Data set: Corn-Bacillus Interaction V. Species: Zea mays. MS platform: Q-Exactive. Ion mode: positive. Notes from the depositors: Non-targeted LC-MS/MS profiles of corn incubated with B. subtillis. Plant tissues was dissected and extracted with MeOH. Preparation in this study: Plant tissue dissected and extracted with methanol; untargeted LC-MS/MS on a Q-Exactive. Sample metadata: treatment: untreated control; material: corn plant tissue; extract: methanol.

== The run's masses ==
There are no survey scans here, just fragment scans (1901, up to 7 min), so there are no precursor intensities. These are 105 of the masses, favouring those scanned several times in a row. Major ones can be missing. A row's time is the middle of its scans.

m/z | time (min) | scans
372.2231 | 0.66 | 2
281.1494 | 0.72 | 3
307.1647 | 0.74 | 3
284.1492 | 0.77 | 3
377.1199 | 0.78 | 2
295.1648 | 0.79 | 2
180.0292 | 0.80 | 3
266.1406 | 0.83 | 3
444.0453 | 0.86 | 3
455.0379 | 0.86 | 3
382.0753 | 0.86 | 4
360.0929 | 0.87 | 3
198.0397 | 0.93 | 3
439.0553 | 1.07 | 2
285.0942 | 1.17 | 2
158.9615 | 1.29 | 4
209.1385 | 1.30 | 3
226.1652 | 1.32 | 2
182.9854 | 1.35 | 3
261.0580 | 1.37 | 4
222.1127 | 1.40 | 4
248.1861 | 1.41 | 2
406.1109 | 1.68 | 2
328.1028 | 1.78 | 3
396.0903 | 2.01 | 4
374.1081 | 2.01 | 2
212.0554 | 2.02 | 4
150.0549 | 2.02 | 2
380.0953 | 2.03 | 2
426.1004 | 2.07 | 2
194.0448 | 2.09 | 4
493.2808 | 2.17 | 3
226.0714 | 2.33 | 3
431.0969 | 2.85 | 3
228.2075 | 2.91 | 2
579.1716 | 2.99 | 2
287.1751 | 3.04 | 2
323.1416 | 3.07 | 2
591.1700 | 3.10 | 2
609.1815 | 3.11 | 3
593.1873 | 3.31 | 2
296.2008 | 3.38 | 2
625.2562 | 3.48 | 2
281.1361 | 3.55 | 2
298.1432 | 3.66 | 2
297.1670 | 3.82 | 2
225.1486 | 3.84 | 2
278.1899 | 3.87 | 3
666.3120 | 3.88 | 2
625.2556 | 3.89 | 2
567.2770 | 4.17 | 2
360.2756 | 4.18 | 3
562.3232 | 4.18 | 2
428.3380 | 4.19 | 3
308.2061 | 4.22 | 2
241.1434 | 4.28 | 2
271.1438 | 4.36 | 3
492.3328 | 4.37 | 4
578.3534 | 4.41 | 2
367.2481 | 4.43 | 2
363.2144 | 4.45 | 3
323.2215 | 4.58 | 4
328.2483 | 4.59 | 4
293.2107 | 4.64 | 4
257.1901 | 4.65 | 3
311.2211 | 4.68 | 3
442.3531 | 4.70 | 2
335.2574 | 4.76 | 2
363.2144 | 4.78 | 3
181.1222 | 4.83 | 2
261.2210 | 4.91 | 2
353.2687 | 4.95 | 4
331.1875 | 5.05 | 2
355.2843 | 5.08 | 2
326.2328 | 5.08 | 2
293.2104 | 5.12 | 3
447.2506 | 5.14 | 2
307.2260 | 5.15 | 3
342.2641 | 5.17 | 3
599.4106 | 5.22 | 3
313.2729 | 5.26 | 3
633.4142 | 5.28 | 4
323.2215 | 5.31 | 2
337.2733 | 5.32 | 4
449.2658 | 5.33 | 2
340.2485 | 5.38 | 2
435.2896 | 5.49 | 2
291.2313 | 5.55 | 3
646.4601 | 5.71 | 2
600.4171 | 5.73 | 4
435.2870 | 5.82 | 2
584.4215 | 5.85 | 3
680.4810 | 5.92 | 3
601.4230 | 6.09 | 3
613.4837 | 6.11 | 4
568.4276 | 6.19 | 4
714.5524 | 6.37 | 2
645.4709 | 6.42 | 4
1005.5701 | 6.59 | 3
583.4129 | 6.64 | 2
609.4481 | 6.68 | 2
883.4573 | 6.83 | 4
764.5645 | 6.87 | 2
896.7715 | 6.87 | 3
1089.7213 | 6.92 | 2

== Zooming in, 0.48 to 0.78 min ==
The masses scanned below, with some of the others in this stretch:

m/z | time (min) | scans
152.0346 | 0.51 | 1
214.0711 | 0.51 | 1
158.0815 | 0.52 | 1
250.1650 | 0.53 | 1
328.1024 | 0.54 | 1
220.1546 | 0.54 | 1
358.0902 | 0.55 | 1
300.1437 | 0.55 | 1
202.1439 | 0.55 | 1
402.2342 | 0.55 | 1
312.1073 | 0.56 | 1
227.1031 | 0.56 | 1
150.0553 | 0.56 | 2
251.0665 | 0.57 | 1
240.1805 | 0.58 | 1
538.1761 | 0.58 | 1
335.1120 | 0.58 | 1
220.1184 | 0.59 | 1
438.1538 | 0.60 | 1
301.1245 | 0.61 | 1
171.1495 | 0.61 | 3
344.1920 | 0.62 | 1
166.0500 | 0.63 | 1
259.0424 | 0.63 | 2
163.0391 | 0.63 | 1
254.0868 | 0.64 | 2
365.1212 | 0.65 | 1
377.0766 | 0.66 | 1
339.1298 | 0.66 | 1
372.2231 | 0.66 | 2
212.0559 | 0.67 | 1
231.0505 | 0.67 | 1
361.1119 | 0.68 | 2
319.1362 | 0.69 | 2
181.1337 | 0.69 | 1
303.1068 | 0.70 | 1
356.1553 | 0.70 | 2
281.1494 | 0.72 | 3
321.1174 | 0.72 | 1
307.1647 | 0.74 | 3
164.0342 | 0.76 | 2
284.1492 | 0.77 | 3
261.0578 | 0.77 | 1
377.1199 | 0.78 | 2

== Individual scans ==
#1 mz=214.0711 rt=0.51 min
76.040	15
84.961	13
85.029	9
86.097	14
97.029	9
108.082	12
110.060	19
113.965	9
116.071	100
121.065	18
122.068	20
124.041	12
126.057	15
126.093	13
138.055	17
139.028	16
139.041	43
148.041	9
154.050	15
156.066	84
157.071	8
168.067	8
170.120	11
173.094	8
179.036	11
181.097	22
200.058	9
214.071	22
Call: Likely formula C9H11NO5 ([M+H]+, ion C9H12NO5+). Confidence 0.77.
Annotated peaks:
- 76.040 C2H6NO2+
- 85.029 C4H5O2+
- 97.029 C5H5O2+
- 108.082 C7H10N+
- 110.060 C6H8NO+
- 116.071 C5H10NO2+ (loss of C4H2O3)
- 121.065 C8H9O+ (loss of CH3NO4)
- 138.055 C7H8NO2+ (loss of C2H4O3)
- 154.050 C7H8NO3+ (loss of C2H4O2)
- 156.066 C7H10NO3+ (loss of C2H2O2)
- 214.071 precursor

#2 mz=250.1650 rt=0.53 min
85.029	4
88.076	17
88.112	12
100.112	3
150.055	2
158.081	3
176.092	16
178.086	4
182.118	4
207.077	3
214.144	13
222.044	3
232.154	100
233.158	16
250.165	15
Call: Likely formula C11H23NO5 ([M+H]+, ion C11H24NO5+). Confidence 0.99.
Annotated peaks:
- 88.076 C4H10NO+
- 88.112 C5H14N+
- 176.092 C7H14NO4+ (loss of C4H10O)
- 214.144 C11H20NO3+ (loss of 2 H2O)
- 232.154 C11H22NO4+ (loss of H2O)
- 250.165 precursor
Structure candidates for C11H23NO5 [M+H]+, most likely first:
- 3-[butyl(methyl)amino]-6-(hydroxymethyl)oxane-2,4,5-triol, CCCCN(C)C1C(O)OC(CO)C(O)C1O, p=0.16
- none of these, p=0.84

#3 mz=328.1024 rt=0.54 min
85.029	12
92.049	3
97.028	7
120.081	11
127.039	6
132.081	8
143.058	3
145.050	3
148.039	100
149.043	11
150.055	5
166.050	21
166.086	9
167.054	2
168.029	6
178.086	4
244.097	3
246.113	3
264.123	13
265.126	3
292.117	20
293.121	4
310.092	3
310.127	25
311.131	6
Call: Likely formula C14H17NO8 ([M+H]+, ion C14H18NO8+). Confidence 0.97.
Annotated peaks:
- 85.029 C4H5O2+
- 97.028 C5H5O2+
- 120.081 C8H10N+
- 127.039 C6H7O3+
- 132.081 C9H10N+
- 148.039 C8H6NO2+
- 150.055 C8H8NO2+
- 166.050 C8H8NO3+
- 166.086 C9H12NO2+
- 168.029 C7H6NO4+

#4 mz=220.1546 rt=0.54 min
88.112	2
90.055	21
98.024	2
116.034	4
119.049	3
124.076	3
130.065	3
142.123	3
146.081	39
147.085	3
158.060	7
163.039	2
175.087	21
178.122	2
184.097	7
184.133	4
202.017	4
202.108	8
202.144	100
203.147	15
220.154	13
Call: Likely formula C10H21NO4 ([M+H]+, ion C10H22NO4+). Confidence 0.95.
Annotated peaks:
- 90.055 C3H8NO2+
- 146.081 C6H12NO3+ (loss of C4H10O)
- 184.133 C10H18NO2+ (loss of 2 H2O)
- 202.144 C10H20NO3+ (loss of H2O)
- 220.154 precursor

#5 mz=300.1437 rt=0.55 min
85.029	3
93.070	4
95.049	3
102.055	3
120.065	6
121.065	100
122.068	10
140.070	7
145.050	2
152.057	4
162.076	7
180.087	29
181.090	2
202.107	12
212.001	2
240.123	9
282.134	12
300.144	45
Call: Likely formula C14H21NO6 ([M+H]+, ion C14H22NO6+). Confidence 0.96.
Annotated peaks:
- 120.065 C4H10NO3+
- 121.065 C8H9O+
- 140.070 C7H10NO2+
- 162.076 C6H12NO4+
- 180.087 C6H14NO5+
- 202.107 C9H16NO4+ (loss of C5H6O2)
- 240.123 C12H18NO4+ (loss of C2H4O2)
- 282.134 C14H20NO5+ (loss of H2O)
- 300.144 precursor

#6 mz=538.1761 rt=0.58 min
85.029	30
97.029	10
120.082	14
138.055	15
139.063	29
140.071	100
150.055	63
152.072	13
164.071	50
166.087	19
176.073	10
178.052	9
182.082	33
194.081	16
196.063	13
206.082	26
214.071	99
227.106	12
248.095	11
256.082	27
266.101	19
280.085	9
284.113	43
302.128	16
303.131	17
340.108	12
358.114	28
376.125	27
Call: Likely formula C21H31NO15 ([M+H]+, ion C21H32NO15+). Confidence 0.92.
Annotated peaks:
- 85.029 C4H5O2+
- 97.029 C5H5O2+
- 138.055 C7H8NO2+
- 139.063 C7H9NO2+•
- 140.071 C7H10NO2+
- 150.055 C8H8NO2+
- 164.071 C9H10NO2+
- 166.087 C9H12NO2+
- 182.082 C9H12NO3+
- 194.081 C10H12NO3+
- 206.082 C11H12NO3+
- 214.071 C9H12NO5+
- 227.106 C15H15O2+
- 256.082 C11H14NO6+
- 266.101 C13H16NO5+
- 284.113 C13H18NO6+
- 303.131 C13H21NO7+•
- 358.114 C15H20NO9+
- 376.125 C15H22NO10+

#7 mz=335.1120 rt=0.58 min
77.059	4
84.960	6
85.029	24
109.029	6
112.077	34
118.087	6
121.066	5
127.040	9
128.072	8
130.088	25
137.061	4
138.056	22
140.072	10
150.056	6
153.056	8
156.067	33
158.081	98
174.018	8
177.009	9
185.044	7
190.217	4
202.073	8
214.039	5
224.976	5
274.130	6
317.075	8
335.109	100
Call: Low-mass fragments fit 127.040 C6H7O3+, 118.087 C5H12NO2+, 109.029 C6H5O2+.

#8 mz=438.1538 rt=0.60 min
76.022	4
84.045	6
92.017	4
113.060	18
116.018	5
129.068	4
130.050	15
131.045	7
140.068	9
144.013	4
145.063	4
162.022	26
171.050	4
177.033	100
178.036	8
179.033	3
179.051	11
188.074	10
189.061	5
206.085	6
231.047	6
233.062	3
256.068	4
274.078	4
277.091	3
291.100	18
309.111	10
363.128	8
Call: Mass differences fit C5H7NO3 to 309.111. Low-mass fragments fit 130.050 C5H8NO3+, 84.045 C4H6NO+.

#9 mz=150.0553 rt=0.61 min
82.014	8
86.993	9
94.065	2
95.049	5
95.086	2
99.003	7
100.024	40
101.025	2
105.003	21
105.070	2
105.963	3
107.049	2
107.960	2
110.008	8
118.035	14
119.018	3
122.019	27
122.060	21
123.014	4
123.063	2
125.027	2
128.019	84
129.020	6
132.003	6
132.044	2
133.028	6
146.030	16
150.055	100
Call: Tentative composition C8H8NO2+. This scan alone may not settle the call. Some main peaks are unassigned, so the spectrum may be mixed.

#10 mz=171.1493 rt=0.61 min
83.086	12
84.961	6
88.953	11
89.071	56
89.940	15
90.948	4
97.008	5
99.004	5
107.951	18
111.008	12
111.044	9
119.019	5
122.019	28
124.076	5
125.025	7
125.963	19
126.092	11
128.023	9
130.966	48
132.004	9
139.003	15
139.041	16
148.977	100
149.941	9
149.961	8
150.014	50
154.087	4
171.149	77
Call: Tentative composition C9H19N2O+. The call may need more than this one scan. Some main peaks are unassigned, so the spectrum may be mixed.

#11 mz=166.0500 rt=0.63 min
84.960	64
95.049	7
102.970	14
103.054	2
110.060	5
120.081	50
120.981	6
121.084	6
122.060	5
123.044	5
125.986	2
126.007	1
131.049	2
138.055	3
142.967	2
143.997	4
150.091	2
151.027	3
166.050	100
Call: Tentative composition C8H8NO3+. This scan alone may not settle the call. Some main peaks are unassigned, so the spectrum may be mixed.

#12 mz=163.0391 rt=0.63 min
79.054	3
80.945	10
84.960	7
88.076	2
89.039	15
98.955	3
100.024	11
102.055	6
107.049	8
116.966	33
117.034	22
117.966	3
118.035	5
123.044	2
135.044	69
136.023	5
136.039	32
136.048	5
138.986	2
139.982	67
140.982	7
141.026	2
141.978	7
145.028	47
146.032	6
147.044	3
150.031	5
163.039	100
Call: Tentative composition C9H7O3+.

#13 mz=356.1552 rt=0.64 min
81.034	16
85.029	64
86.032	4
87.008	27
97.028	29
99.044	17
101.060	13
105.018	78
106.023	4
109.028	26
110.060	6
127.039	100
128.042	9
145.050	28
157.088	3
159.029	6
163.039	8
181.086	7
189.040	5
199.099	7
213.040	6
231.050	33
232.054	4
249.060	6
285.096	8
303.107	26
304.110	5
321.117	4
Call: Likely formula C13H22O10 ([M+NH4]+, ion C13H26NO10+). Confidence 0.99.
Annotated peaks:
- 81.034 C5H5O+
- 85.029 C4H5O2+
- 87.008 C3H3O3+
- 97.028 C5H5O2+
- 99.044 C5H7O2+
- 101.060 C5H9O2+
- 105.018 C3H5O4+
- 109.028 C6H5O2+
- 127.039 C6H7O3+
- 145.050 C6H9O4+
- 159.029 C6H7O5+
- 163.039 C9H7O3+
- 181.086 C10H13O3+
- 189.040 C7H9O6+
- 285.096 C13H17O7+
- 303.107 C13H19O8+ (loss of 2 H2O + NH3)

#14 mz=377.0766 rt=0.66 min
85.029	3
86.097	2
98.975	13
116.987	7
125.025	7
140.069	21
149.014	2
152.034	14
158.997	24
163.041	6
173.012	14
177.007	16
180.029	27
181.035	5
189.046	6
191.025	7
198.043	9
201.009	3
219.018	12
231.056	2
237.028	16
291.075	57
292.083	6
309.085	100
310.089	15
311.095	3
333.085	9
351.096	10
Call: Mass differences fit C3H2O3 to 291.075. Tentative formulas, best first: C12H17N4O8S+, score 0.23.

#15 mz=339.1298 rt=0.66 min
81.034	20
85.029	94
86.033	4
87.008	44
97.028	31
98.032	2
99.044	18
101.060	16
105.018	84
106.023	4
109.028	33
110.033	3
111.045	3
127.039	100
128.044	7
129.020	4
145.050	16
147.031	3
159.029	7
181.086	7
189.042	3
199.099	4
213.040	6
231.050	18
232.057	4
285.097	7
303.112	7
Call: Comes out with scan 13, and together they fit one molecule, C13H22O10, as [M+NH4]+ there and [M+H]+ here. That would make the ion C13H23O10+.
Annotated peaks:
- 81.034 C5H5O+
- 85.029 C4H5O2+
- 87.008 C3H3O3+
- 97.028 C5H5O2+
- 99.044 C5H7O2+
- 101.060 C5H9O2+
- 105.018 C3H5O4+
- 109.028 C6H5O2+
- 127.039 C6H7O3+
- 145.050 C6H9O4+
- 159.029 C6H7O5+
- 181.086 C10H13O3+
- 285.097 C13H17O7+ (loss of 3 H2O)

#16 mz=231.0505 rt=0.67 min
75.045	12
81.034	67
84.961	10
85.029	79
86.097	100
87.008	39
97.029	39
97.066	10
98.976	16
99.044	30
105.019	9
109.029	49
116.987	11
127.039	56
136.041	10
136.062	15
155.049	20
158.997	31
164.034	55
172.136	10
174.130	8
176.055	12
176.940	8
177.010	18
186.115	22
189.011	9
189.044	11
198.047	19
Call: Low-mass fragments fit 87.008 C3H3O3+, 85.029 C4H5O2+, 75.045 C3H7O2+.

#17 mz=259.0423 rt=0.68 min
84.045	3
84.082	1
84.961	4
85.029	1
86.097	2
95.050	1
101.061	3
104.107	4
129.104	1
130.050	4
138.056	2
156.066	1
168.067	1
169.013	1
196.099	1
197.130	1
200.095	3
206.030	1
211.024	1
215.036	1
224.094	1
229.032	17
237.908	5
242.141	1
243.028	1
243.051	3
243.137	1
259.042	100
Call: Mass differences fit CH2O to 229.032. Low-mass fragments fit 101.061 C5H9O2+.

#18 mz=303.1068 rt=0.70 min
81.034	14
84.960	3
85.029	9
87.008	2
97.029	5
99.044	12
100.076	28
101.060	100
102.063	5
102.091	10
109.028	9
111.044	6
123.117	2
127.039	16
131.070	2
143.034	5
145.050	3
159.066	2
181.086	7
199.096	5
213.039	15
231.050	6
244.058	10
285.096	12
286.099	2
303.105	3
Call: Elutes with scan 13, and together they fit one molecule, C13H22O10, as [M+NH4]+ there and [M+H-2H2O]+ here. That would make the ion C13H19O8+.
Annotated peaks:
- 81.034 C5H5O+
- 85.029 C4H5O2+
- 97.029 C5H5O2+
- 99.044 C5H7O2+
- 101.060 C5H9O2+
- 109.028 C6H5O2+
- 111.044 C6H7O2+
- 127.039 C6H7O3+
- 143.034 C6H7O4+
- 181.086 C10H13O3+
- 199.096 C10H15O4+
- 213.039 C9H9O6+ (loss of C4H10O2)
- 231.050 C9H11O7+ (loss of C4H8O)
- 285.096 C13H17O7+ (loss of H2O)
- 303.105 precursor

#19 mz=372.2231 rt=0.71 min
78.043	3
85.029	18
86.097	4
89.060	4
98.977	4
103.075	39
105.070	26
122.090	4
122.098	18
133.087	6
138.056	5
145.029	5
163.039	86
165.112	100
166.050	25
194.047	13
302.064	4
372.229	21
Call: Low-mass fragments fit 105.070 C8H9+, 85.029 C4H5O2+.

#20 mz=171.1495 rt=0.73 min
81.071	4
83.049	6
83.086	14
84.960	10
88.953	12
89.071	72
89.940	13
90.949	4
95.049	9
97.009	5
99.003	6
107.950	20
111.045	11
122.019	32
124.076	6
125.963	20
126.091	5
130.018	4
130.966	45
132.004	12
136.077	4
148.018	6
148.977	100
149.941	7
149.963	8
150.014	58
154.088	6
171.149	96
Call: Tentative composition C9H19N2O+. The call may need more than this one scan. Some main peaks are unassigned, so the spectrum may be mixed.

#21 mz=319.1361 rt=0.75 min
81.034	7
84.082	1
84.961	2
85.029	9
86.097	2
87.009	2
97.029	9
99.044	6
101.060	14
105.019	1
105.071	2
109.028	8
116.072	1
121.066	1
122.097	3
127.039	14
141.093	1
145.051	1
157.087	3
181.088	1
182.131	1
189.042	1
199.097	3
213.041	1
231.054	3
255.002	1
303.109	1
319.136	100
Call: Low-mass fragments fit 157.087 C8H13O3+, 122.097 C8H12N+, 105.019 C3H5O4+, 87.009 C3H3O3+, 86.097 C5H12N+, 85.029 C4H5O2+, 84.082 C5H10N+, 81.034 C5H5O+.

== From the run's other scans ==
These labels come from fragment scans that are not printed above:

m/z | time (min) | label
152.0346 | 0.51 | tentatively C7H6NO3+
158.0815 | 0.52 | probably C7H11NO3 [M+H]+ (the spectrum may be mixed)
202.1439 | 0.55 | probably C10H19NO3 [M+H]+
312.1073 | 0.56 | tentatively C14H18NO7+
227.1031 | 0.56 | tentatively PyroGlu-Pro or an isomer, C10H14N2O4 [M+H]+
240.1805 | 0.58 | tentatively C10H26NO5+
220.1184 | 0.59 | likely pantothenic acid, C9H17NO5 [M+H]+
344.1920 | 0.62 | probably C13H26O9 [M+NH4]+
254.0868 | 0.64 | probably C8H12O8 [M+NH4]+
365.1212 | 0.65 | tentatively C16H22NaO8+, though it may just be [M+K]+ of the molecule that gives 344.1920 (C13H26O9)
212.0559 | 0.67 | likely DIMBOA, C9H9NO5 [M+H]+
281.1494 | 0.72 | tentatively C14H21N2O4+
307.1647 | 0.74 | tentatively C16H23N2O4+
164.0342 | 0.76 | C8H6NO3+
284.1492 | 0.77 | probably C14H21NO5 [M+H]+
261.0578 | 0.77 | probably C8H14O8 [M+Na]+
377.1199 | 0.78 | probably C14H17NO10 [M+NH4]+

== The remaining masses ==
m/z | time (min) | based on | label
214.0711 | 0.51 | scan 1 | probably C9H11NO5 [M+H]+
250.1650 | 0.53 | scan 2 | probably C11H23NO5 [M+H]+
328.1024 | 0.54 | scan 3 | probably C14H17NO8 [M+H]+
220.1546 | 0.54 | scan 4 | probably C10H21NO4 [M+H]+
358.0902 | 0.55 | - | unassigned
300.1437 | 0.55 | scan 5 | probably C14H21NO6 [M+H]+
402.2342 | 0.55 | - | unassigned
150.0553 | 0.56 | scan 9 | tentatively C8H8NO2+ (the spectrum may be mixed)
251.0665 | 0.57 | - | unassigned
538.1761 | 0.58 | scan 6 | probably C21H31NO15 [M+H]+
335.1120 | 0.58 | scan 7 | unassigned
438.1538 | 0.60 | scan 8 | unassigned
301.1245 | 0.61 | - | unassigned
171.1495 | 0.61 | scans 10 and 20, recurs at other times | tentatively C9H19N2O+ (the spectrum may be mixed) (perhaps background, or a peak's tail)
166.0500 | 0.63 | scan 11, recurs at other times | tentatively C8H8NO3+ (the spectrum may be mixed) (perhaps background, or a peak's tail)
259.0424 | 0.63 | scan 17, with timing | probably [M+Na]+ of the molecule that gives 254.0868 (C8H12O8)
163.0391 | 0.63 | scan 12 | tentatively C9H7O3+
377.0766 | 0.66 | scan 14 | unassigned
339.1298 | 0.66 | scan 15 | probably C13H22O10 [M+H]+
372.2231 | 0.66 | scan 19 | unassigned
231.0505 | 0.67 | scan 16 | unassigned
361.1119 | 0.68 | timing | probably [M+Na]+ of the molecule that gives 339.1298 (C13H22O10)
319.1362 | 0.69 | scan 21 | unassigned
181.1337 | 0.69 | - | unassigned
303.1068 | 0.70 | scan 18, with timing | probably [M+H-2H2O]+ of the molecule that gives 339.1298 (C13H22O10)
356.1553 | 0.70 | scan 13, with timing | probably [M+NH4]+ of the molecule that gives 339.1298 (C13H22O10)
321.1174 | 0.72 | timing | probably [M+H-H2O]+ of the molecule that gives 339.1298 (C13H22O10)

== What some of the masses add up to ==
- At 0.64 min, 2 masses probably come from one molecule, C8H12O8: 254.0868 [M+NH4]+ and 259.0424 [M+Na]+.
- At 0.66 min, 5 masses probably come from one molecule, C13H22O10: 339.1298 [M+H]+, 361.1119 [M+Na]+, 356.1553 [M+NH4]+, 321.1174 [M+H-H2O]+ and 303.1068 [M+H-2H2O]+.